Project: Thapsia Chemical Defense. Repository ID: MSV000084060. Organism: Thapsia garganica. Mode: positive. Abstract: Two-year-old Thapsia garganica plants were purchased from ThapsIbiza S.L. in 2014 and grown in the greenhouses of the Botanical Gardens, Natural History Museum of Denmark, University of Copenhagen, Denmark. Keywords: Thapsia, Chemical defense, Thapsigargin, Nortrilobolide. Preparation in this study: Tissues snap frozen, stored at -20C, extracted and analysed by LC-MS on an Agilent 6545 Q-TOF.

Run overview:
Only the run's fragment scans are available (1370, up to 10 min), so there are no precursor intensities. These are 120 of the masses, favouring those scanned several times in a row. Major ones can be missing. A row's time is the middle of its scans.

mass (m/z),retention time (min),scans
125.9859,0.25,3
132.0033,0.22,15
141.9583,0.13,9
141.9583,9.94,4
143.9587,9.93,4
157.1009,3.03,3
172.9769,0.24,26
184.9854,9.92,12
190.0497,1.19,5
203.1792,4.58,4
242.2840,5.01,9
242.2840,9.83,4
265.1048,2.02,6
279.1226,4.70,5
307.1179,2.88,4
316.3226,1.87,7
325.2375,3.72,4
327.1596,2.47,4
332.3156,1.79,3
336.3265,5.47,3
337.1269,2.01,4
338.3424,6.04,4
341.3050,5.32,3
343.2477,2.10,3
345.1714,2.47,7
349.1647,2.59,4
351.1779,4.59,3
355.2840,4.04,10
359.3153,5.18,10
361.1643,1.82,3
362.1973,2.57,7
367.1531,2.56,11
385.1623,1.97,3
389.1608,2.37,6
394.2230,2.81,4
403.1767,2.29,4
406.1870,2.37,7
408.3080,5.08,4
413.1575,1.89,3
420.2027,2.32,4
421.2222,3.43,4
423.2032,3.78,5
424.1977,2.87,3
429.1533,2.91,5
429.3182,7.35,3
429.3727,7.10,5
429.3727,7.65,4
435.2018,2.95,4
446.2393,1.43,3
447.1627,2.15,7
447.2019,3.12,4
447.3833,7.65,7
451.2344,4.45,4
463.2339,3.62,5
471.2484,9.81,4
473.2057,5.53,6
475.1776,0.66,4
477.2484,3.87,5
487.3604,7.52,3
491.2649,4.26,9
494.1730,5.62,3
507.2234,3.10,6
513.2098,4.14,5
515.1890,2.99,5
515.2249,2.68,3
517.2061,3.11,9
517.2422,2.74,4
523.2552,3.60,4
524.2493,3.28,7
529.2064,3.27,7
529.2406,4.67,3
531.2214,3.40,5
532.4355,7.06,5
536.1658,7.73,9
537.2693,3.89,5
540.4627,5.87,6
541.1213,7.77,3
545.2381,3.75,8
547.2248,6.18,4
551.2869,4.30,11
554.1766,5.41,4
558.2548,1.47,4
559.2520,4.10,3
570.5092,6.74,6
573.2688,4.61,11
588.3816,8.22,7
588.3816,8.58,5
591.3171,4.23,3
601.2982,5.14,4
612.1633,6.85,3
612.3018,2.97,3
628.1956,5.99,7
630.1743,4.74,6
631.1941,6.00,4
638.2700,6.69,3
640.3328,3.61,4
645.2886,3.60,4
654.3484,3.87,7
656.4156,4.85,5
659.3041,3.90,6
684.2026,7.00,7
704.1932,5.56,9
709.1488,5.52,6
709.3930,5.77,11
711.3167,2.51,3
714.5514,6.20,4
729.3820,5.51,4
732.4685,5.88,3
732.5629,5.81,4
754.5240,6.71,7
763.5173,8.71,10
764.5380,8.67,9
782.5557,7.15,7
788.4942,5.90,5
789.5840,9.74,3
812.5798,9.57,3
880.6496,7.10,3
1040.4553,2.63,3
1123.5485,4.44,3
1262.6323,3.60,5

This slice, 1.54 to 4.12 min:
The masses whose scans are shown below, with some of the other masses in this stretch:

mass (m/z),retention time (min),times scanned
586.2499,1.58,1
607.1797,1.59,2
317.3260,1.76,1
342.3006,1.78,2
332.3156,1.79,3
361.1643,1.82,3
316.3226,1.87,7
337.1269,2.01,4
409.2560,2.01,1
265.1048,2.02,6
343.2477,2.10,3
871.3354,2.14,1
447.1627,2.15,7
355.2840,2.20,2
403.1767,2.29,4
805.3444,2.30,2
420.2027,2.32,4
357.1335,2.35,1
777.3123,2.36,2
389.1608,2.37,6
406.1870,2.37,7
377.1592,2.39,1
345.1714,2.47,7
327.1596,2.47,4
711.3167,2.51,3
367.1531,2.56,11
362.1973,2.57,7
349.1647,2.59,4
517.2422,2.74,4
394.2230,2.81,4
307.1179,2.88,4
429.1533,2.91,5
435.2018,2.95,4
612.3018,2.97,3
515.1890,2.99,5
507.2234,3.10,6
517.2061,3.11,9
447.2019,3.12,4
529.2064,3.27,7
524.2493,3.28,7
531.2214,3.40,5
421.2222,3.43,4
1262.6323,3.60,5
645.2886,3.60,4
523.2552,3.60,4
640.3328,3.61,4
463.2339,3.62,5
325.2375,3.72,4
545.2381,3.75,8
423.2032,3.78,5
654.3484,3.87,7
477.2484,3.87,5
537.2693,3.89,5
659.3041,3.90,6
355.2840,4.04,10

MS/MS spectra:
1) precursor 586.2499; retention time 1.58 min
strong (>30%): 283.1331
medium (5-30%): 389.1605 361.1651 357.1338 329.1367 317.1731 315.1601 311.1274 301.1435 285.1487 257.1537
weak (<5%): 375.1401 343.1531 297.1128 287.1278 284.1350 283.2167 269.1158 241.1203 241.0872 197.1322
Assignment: C27H40NO13+; most likely C27H36O13 as [M+NH4]+. No structure assigned.
Fragment ions:
241.1203 = C16H17O2+
257.1537 = C17H21O2+
283.1331 = C18H19O3+
285.1487 = C18H21O3+
301.1435 = C18H21O4+
311.1274 = C19H19O4+
315.1601 = C19H23O4+
317.1731 = C19H25O4+
329.1367 = C19H21O5+
343.1531 = C20H23O5+
361.1651 = C20H25O6+
389.1605 = C21H25O7+ (C6H15NO6 lost)

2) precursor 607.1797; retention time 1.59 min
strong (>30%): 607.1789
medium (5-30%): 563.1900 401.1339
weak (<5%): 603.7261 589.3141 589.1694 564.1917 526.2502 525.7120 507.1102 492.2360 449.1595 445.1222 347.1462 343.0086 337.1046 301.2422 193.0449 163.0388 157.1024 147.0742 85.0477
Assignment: Comes out with scan 1, and together they fit one molecule, C27H36O13, as [M+NH4]+ there and [M+K]+ here. The ion is then C27H36KO13+.
Fragment ions:
163.0388 = C9H7O3+
337.1046 = C15H22KO6+
401.1339 = C20H26KO6+
445.1222 = C21H26KO8+ (C6H10O5 lost)
563.1900 = C26H36KO11+ (CO2 lost)
589.1694 = C27H34KO12+ (H2O lost)
607.1789 = C27H36KO13+ precursor

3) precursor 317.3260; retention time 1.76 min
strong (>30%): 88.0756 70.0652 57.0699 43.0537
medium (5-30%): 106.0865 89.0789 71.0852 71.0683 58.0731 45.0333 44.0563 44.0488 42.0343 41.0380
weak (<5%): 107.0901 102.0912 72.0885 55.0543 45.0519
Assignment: Best ion formula, uncertain: C19H42NO2+. The selected precursor is its M+1 isotope peak.

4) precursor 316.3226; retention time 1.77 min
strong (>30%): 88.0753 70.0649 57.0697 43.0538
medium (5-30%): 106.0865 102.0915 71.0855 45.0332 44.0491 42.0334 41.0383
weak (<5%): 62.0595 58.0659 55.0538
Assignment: C19H42NO2+; most likely C19H41NO2 as [M+H]+. No structure assigned. Class: Organonitrogen compounds.
Fragment ions:
41.0383 = C3H5+
42.0334 = C2H4N+
43.0538 = C3H7+
44.0491 = C2H6N+
45.0332 = C2H5O+
57.0697 = C4H9+
70.0649 = C4H8N+
71.0855 = C5H11+
88.0753 = C4H10NO+
102.0915 = C5H12NO+
106.0865 = C4H12NO2+
Possible structures for C19H41NO2 [M+H]+ (probability):
2-[2-hydroxyethyl(pentadecyl)amino]ethanol, CCCCCCCCCCCCCCCN(CCO)CCO 0.44
2-[2-hydroxyethyl(13-methyltetradecyl)amino]ethanol, CC(C)CCCCCCCCCCCCN(CCO)CCO 0.04
none of these 0.52

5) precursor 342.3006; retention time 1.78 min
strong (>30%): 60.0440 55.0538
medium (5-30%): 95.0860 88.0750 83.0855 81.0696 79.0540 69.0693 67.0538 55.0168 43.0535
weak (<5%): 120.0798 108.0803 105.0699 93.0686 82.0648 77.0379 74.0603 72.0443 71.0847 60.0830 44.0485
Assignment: C20H40NO3+; most likely C20H39NO3 as [M+H]+. No structure assigned.
Fragment ions:
43.0535 = C3H7+
44.0485 = C2H6N+
55.0168 = C3H3O+
55.0538 = C4H7+
60.0440 = C2H6NO+
67.0538 = C5H7+
69.0693 = C5H9+
72.0443 = C3H6NO+
79.0540 = C6H7+
81.0696 = C6H9+
82.0648 = C5H8N+
83.0855 = C6H11+
88.0750 = C4H10NO+
95.0860 = C7H11+

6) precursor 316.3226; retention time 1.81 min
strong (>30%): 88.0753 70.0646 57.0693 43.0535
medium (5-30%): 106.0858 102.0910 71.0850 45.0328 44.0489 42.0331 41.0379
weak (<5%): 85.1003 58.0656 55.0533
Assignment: C19H42NO2+; most likely C19H41NO2 as [M+H]+. No structure assigned. Class: Organonitrogen compounds.
Fragment ions:
41.0379 = C3H5+
42.0331 = C2H4N+
43.0535 = C3H7+
44.0489 = C2H6N+
45.0328 = C2H5O+
57.0693 = C4H9+
70.0646 = C4H8N+
71.0850 = C5H11+
85.1003 = C6H13+
88.0753 = C4H10NO+
102.0910 = C5H12NO+
106.0858 = C4H12NO2+
Possible structures for C19H41NO2 [M+H]+ (probability):
2-[2-hydroxyethyl(pentadecyl)amino]ethanol, CCCCCCCCCCCCCCCN(CCO)CCO 0.44
2-[2-hydroxyethyl(13-methyltetradecyl)amino]ethanol, CC(C)CCCCCCCCCCCCN(CCO)CCO 0.04
none of these 0.52

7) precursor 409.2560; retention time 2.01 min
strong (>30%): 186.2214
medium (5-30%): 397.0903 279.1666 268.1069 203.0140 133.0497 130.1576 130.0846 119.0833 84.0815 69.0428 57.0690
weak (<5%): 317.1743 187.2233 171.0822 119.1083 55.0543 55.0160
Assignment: By mass alone: 84.0815 C5H10N+, 57.0690 C4H9+.

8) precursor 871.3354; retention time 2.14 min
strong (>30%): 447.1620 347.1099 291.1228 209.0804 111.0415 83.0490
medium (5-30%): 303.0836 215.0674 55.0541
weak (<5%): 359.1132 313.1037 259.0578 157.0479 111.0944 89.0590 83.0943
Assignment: Best ion formula, uncertain: C42H56NaO18+. Class: Benzodioxoles.
Fragment ions:
55.0541 = C4H7+
83.0490 = C5H7O+
111.0415 = C4H8NaO2+
209.0804 = C11H13O4+
215.0674 = C11H12NaO3+
291.1228 = C16H19O5+
313.1037 = C16H18NaO5+
Possible structures for C21H28O9 [2M+Na]+ (probability):
CC=C(C)C(=O)OC(c1cc(OC)c2c(c1)OCO2)C(C)OC(=O)C(C)(O)C(C)O (in silico) 0.16
none of these 0.84

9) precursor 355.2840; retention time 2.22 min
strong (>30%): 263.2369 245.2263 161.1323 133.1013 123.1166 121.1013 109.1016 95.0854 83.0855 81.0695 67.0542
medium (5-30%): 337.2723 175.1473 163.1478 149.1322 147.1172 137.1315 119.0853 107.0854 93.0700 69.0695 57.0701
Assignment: C21H39O4+; most likely C21H38O4 as [M+H]+. No structure assigned.
Fragment ions:
57.0701 = C4H9+
67.0542 = C5H7+
69.0695 = C5H9+
81.0695 = C6H9+
83.0855 = C6H11+
93.0700 = C7H9+
95.0854 = C7H11+
107.0854 = C8H11+
109.1016 = C8H13+
119.0853 = C9H11+
121.1013 = C9H13+
123.1166 = C9H15+
133.1013 = C10H13+
137.1315 = C10H17+
147.1172 = C11H15+
149.1322 = C11H17+
161.1323 = C12H17+
163.1478 = C12H19+ (C9H20O4 lost)
175.1473 = C13H19+
245.2263 = C18H29+
263.2369 = C18H31O+ (C3H8O3 lost)
337.2723 = C21H37O3+ (H2O lost)

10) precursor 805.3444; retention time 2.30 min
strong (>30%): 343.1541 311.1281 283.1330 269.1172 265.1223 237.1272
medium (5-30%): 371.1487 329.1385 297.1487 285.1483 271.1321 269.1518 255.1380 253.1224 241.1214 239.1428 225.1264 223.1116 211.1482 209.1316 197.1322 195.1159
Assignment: C44H53O14+; most likely C22H26O7 as [2M+H]+. No structure assigned. This ion alone may not settle the call.
Fragment ions:
195.1159 = C15H15+
197.1322 = C15H17+
209.1316 = C16H17+
211.1482 = C16H19+
223.1116 = C16H15O+
225.1264 = C16H17O+
237.1272 = C17H17O+
239.1428 = C17H19O+
241.1214 = C16H17O2+
253.1224 = C17H17O2+
255.1380 = C17H19O2+
265.1223 = C18H17O2+
269.1172 = C17H17O3+
269.1518 = C18H21O2+
271.1321 = C17H19O3+
283.1330 = C18H19O3+
285.1483 = C18H21O3+
297.1487 = C19H21O3+
311.1281 = C19H19O4+
329.1385 = C19H21O5+
343.1541 = C20H23O5+
371.1487 = C21H23O6+

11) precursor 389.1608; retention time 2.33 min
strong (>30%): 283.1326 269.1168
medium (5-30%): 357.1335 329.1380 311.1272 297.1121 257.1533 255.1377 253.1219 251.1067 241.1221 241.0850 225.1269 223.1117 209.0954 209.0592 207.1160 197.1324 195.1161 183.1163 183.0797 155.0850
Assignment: Reads as calcium adduct ion (CaC18H27N3O4+).

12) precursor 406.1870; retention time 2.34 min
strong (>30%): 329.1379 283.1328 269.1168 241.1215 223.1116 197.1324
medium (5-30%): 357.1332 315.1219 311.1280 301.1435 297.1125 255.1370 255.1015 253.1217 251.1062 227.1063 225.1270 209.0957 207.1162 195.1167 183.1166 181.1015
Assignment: Reads as calcium adduct ion (CaC17H34O8+).

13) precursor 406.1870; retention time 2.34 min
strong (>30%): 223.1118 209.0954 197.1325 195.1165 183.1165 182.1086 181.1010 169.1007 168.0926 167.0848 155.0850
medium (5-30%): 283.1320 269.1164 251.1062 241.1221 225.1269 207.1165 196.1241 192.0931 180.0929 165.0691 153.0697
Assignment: Reads as calcium adduct ion (CaC17H34O8+).

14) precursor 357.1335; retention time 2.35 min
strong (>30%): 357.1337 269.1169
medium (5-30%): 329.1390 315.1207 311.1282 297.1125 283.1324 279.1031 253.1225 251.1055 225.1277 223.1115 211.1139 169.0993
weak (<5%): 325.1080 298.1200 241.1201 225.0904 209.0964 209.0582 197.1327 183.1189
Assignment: Reads as calcium adduct ion (CaC13H30O6Cl+).

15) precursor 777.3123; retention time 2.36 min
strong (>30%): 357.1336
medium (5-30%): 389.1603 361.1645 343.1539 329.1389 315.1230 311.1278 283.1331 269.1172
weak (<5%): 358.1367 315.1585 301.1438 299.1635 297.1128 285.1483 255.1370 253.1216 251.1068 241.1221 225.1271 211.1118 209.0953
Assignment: Tentatively CCC(C)C(=O)OC1C(OC(C)=O)c2c(ccc3ccc(=O)oc23)OC1(C)C or a related isomer (C21H24O7, [2M+H]+). This ion alone may not settle the call.
Fragment ions:
269.1172 = C17H17O3+
283.1331 = C18H19O3+
297.1128 = C18H17O4+
311.1278 = C19H19O4+
315.1230 = C18H19O5+
329.1389 = C19H21O5+
343.1539 = C20H23O5+
357.1336 = C20H21O6+
361.1645 = C20H25O6+
389.1603 = C21H25O7+

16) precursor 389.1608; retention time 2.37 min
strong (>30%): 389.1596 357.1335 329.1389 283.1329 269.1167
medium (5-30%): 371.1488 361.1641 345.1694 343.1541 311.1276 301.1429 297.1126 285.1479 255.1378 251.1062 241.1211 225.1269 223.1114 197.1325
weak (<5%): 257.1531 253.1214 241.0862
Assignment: Appears at about the same time as scan 15, and the two masses fit one molecule, C21H24O7, as [2M+H]+ there and [M+H]+ here. The ion is then C21H25O7+.
Fragment ions:
197.1325 = C15H17+ (C6H8O7 lost)
223.1114 = C16H15O+ (C5H10O6 lost)
225.1269 = C16H17O+ (C5H8O6 lost)
241.0862 = C15H13O3+ (C6H12O4 lost)
241.1211 = C16H17O2+ (C5H8O5 lost)
251.1062 = C17H15O2+ (C4H10O5 lost)
253.1214 = C17H17O2+ (C4H8O5 lost)
255.1378 = C17H19O2+ (C4H6O5 lost)
257.1531 = C17H21O2+ (C4H4O5 lost)
269.1167 = C17H17O3+ (C4H8O4 lost)
283.1329 = C18H19O3+ (C3H6O4 lost)
285.1479 = C18H21O3+ (C3H4O4 lost)
297.1126 = C18H17O4+ (C3H8O3 lost)
301.1429 = C18H21O4+ (C3H4O3 lost)
311.1276 = C19H19O4+ (C2H6O3 lost)
329.1389 = C19H21O5+ (C2H4O2 lost)
343.1541 = C20H23O5+ (CH2O2 lost)
345.1694 = C20H25O5+ (CO2 lost)
357.1335 = C20H21O6+ (CH4O lost)
361.1641 = C20H25O6+ (CO lost)
371.1488 = C21H23O6+ (H2O lost)
389.1596 = C21H25O7+ precursor

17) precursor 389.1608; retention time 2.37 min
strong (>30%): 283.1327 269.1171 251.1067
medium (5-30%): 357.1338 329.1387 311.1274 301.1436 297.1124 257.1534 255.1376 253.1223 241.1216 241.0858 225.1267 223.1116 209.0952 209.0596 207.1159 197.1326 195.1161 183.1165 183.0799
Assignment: Comes out with scan 15, and together they fit one molecule, C21H24O7, as [2M+H]+ there and [M+H]+ here. Going by this scan only: Reads as calcium adduct ion (CaC18H27N3O4+).

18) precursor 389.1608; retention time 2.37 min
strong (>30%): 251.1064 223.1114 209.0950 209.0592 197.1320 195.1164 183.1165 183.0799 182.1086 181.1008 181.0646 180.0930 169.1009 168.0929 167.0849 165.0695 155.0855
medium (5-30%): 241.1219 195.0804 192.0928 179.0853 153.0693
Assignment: Appears at about the same time as scan 15, and together they fit one molecule, C21H24O7, as [2M+H]+ there and [M+H]+ here. From this scan alone: Reads as calcium adduct ion (CaC18H27N3O4+).

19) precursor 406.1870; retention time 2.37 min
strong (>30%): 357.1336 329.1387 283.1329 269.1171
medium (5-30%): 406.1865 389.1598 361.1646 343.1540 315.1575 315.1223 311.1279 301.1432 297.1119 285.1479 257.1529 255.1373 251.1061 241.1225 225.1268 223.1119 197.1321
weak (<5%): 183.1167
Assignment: Appears at about the same time as scan 15, and together they fit one molecule, C21H24O7, as [2M+H]+ there and [M+NH4]+ here. The ion is then C21H28NO7+.
Fragment ions:
183.1167 = C14H15+
197.1321 = C15H17+
223.1119 = C16H15O+ (C5H13NO6 lost)
225.1268 = C16H17O+ (C5H11NO6 lost)
241.1225 = C16H17O2+ (C5H11NO5 lost)
255.1373 = C17H19O2+ (C4H9NO5 lost)
257.1529 = C17H21O2+ (C4H7NO5 lost)
269.1171 = C17H17O3+ (C4H11NO4 lost)
283.1329 = C18H19O3+ (C3H9NO4 lost)
285.1479 = C18H21O3+ (C3H7NO4 lost)
297.1119 = C18H17O4+
301.1432 = C18H21O4+ (C3H7NO3 lost)
311.1279 = C19H19O4+
315.1223 = C18H19O5+ (C3H9NO2 lost)
315.1575 = C19H23O4+ (C2H5NO3 lost)
329.1387 = C19H21O5+ (C2H7NO2 lost)
343.1540 = C20H23O5+ (CH5NO2 lost)
357.1336 = C20H21O6+
361.1646 = C20H25O6+ (CH3NO lost)
389.1598 = C21H25O7+ (NH3 lost)
406.1865 = C21H28NO7+ precursor
Possible structures for C21H24O7 [M+NH4]+ (probability):
Basiliolide B, C=CC1(C)CCC2C(C)(C(=O)OC)C3C=C4C=C(OC)OC(=O)C1C42OC3=O 0.29
COC(=O)C1C2C3(CCC(OC(C)=O)C2(C)C(=O)O3)C2=CCC3CC21CC3=O 0.13
none of these 0.58

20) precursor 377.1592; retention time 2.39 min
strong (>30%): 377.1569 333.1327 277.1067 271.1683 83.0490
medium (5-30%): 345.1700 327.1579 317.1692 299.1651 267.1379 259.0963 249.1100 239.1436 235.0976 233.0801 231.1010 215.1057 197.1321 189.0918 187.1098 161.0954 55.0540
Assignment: C20H25O7+; most likely C20H24O7 as [M+H]+. No structure assigned.
Fragment ions:
55.0540 = C4H7+
83.0490 = C5H7O+
161.0954 = C11H13O+
189.0918 = C12H13O2+ (C8H12O5 lost)
197.1321 = C15H17+ (C5H8O7 lost)
215.1057 = C14H15O2+ (C6H10O5 lost)
231.1010 = C14H15O3+ (C6H10O4 lost)
233.0801 = C13H13O4+ (C7H12O3 lost)
235.0976 = C13H15O4+ (C7H10O3 lost)
239.1436 = C17H19O+ (C3H6O6 lost)
249.1100 = C14H17O4+ (C6H8O3 lost)
259.0963 = C15H15O4+ (C5H10O3 lost)
267.1379 = C18H19O2+ (C2H6O5 lost)
271.1683 = C18H23O2+ (C2H2O5 lost)
277.1067 = C15H17O5+ (C5H8O2 lost)
299.1651 = C19H23O3+ (CH2O4 lost)
333.1327 = C18H21O6+ (C2H4O lost)
377.1569 = C20H25O7+ precursor

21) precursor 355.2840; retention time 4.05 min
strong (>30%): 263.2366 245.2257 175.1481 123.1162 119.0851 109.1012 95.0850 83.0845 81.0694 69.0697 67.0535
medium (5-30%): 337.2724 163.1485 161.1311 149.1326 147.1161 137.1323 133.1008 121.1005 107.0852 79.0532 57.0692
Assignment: C21H39O4+; most likely C21H38O4 as [M+H]+. No structure assigned.
Fragment ions:
57.0692 = C4H9+
67.0535 = C5H7+
69.0697 = C5H9+
79.0532 = C6H7+
81.0694 = C6H9+
83.0845 = C6H11+
95.0850 = C7H11+
107.0852 = C8H11+
109.1012 = C8H13+
119.0851 = C9H11+
121.1005 = C9H13+
123.1162 = C9H15+
133.1008 = C10H13+
137.1323 = C10H17+
147.1161 = C11H15+
149.1326 = C11H17+
161.1311 = C12H17+
163.1485 = C12H19+ (C9H20O4 lost)
175.1481 = C13H19+
245.2257 = C18H29+
263.2366 = C18H31O+ (C3H8O3 lost)
337.2724 = C21H37O3+ (H2O lost)

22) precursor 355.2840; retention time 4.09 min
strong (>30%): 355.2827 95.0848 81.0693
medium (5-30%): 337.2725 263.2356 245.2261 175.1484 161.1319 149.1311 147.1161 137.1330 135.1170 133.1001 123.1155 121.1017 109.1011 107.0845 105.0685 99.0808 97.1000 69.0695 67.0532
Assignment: C21H39O4+; most likely C21H38O4 as [M+H]+. No structure assigned.
Fragment ions:
67.0532 = C5H7+
69.0695 = C5H9+
81.0693 = C6H9+
95.0848 = C7H11+
97.1000 = C7H13+
99.0808 = C6H11O+
107.0845 = C8H11+
109.1011 = C8H13+
121.1017 = C9H13+
123.1155 = C9H15+
133.1001 = C10H13+
135.1170 = C10H15+
137.1330 = C10H17+
147.1161 = C11H15+
149.1311 = C11H17+
161.1319 = C12H17+
175.1484 = C13H19+
245.2261 = C18H29+
263.2356 = C18H31O+ (C3H8O3 lost)
337.2725 = C21H37O3+ (H2O lost)
355.2827 = C21H39O4+ precursor

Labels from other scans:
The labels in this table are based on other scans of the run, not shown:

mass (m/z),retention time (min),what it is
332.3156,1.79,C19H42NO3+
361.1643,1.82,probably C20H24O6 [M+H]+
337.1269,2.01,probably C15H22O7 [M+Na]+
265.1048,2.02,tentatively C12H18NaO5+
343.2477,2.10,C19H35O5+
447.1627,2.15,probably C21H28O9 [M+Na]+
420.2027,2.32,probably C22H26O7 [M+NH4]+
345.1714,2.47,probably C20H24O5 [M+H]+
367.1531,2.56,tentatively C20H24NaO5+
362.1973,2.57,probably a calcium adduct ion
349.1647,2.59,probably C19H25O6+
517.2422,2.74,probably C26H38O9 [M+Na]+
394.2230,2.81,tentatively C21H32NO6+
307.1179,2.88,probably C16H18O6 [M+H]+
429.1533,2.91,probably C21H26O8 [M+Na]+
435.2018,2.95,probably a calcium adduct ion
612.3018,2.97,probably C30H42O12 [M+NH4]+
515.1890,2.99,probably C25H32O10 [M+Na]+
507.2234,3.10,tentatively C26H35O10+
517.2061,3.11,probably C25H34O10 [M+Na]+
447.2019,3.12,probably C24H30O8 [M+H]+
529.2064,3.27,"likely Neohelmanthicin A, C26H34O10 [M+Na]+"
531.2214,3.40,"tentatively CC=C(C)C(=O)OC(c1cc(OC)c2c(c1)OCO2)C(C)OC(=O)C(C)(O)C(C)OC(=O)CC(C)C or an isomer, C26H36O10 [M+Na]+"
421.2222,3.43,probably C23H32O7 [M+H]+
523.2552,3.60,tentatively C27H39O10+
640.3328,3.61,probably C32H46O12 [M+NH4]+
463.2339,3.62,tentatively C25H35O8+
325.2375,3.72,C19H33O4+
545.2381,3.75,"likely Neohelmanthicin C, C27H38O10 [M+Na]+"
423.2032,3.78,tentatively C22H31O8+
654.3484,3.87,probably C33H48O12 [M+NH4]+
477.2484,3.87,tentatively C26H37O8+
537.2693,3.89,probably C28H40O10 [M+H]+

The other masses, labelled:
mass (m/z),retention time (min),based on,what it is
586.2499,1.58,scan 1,probably C27H36O13 [M+NH4]+
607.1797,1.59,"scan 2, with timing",probably [M+K]+ of the molecule that gives 586.2499 (C27H36O13)
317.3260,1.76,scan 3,perhaps an isotope peak of C19H42NO2+
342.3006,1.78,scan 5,probably C20H39NO3 [M+H]+
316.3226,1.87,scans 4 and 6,probably C19H41NO2 [M+H]+
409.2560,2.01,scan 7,unknown
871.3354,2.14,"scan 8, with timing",probably [2M+Na]+ of the molecule that gives 447.1627 (C21H28O9)
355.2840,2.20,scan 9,probably C21H38O4 [M+H]+
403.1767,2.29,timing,probably [M+H]+ of the molecule that gives 420.2027 (C22H26O7)
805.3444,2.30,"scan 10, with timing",probably [2M+H]+ of the molecule that gives 420.2027 (C22H26O7)
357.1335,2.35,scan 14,probably a calcium adduct ion
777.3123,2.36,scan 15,"tentatively CCC(C)C(=O)OC1C(OC(C)=O)c2c(ccc3ccc(=O)oc23)OC1(C)C or an isomer, C21H24O7 [2M+H]+"
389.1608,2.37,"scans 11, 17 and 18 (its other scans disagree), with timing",probably [M+H]+ of the molecule that gives 777.3123 (C21H24O7)
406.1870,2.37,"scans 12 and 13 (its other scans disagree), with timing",probably [M+NH4]+ of the molecule that gives 777.3123 (C21H24O7)
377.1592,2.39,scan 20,probably C20H24O7 [M+H]+
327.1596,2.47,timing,probably [M+H-H2O]+ of the molecule that gives 345.1714 (C20H24O5)
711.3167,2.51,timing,probably [2M+Na]+ of the molecule that gives 345.1714 (C20H24O5)
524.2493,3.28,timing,probably [M+NH4]+ of the molecule that gives 529.2064 (likely Neohelmanthicin A)
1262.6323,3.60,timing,probably [2M+NH4]+ of the molecule that gives 640.3328 (C32H46O12)
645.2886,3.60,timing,probably [M+Na]+ of the molecule that gives 640.3328 (C32H46O12)
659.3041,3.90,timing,probably [M+Na]+ of the molecule that gives 654.3484 (C33H48O12)
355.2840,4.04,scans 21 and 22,probably C21H38O4 [M+H]+

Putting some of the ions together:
- At 1.58 min, 2 masses probably come from one molecule, C27H36O13: 586.2499 [M+NH4]+ and 607.1797 [M+K]+.
- At 2.15 min, 2 masses probably come from one molecule, C21H28O9: 447.1627 [M+Na]+ and 871.3354 [2M+Na]+.
- At 2.32 min, 3 masses probably come from one molecule, C22H26O7: 420.2027 [M+NH4]+, 403.1767 [M+H]+ and 805.3444 [2M+H]+.
- At 2.36 min, 3 masses probably come from one molecule, tentatively CCC(C)C(=O)OC1C(OC(C)=O)c2c(ccc3ccc(=O)oc23)OC1(C)C or an isomer (C21H24O7): 777.3123 [2M+H]+, 389.1608 [M+H]+ and 406.1870 [M+NH4]+.
- At 2.47 min, 3 masses probably come from one molecule, C20H24O5: 345.1714 [M+H]+, 327.1596 [M+H-H2O]+ and 711.3167 [2M+Na]+.
- At 3.27 min, 2 masses probably come from one molecule, likely Neohelmanthicin A (C26H34O10): 529.2064 [M+Na]+ and 524.2493 [M+NH4]+.
- At 3.61 min, 3 masses probably come from one molecule, C32H46O12: 640.3328 [M+NH4]+, 645.2886 [M+Na]+ and 1262.6323 [2M+NH4]+.
- At 3.87 min, 2 masses probably come from one molecule, C33H48O12: 654.3484 [M+NH4]+ and 659.3041 [M+Na]+.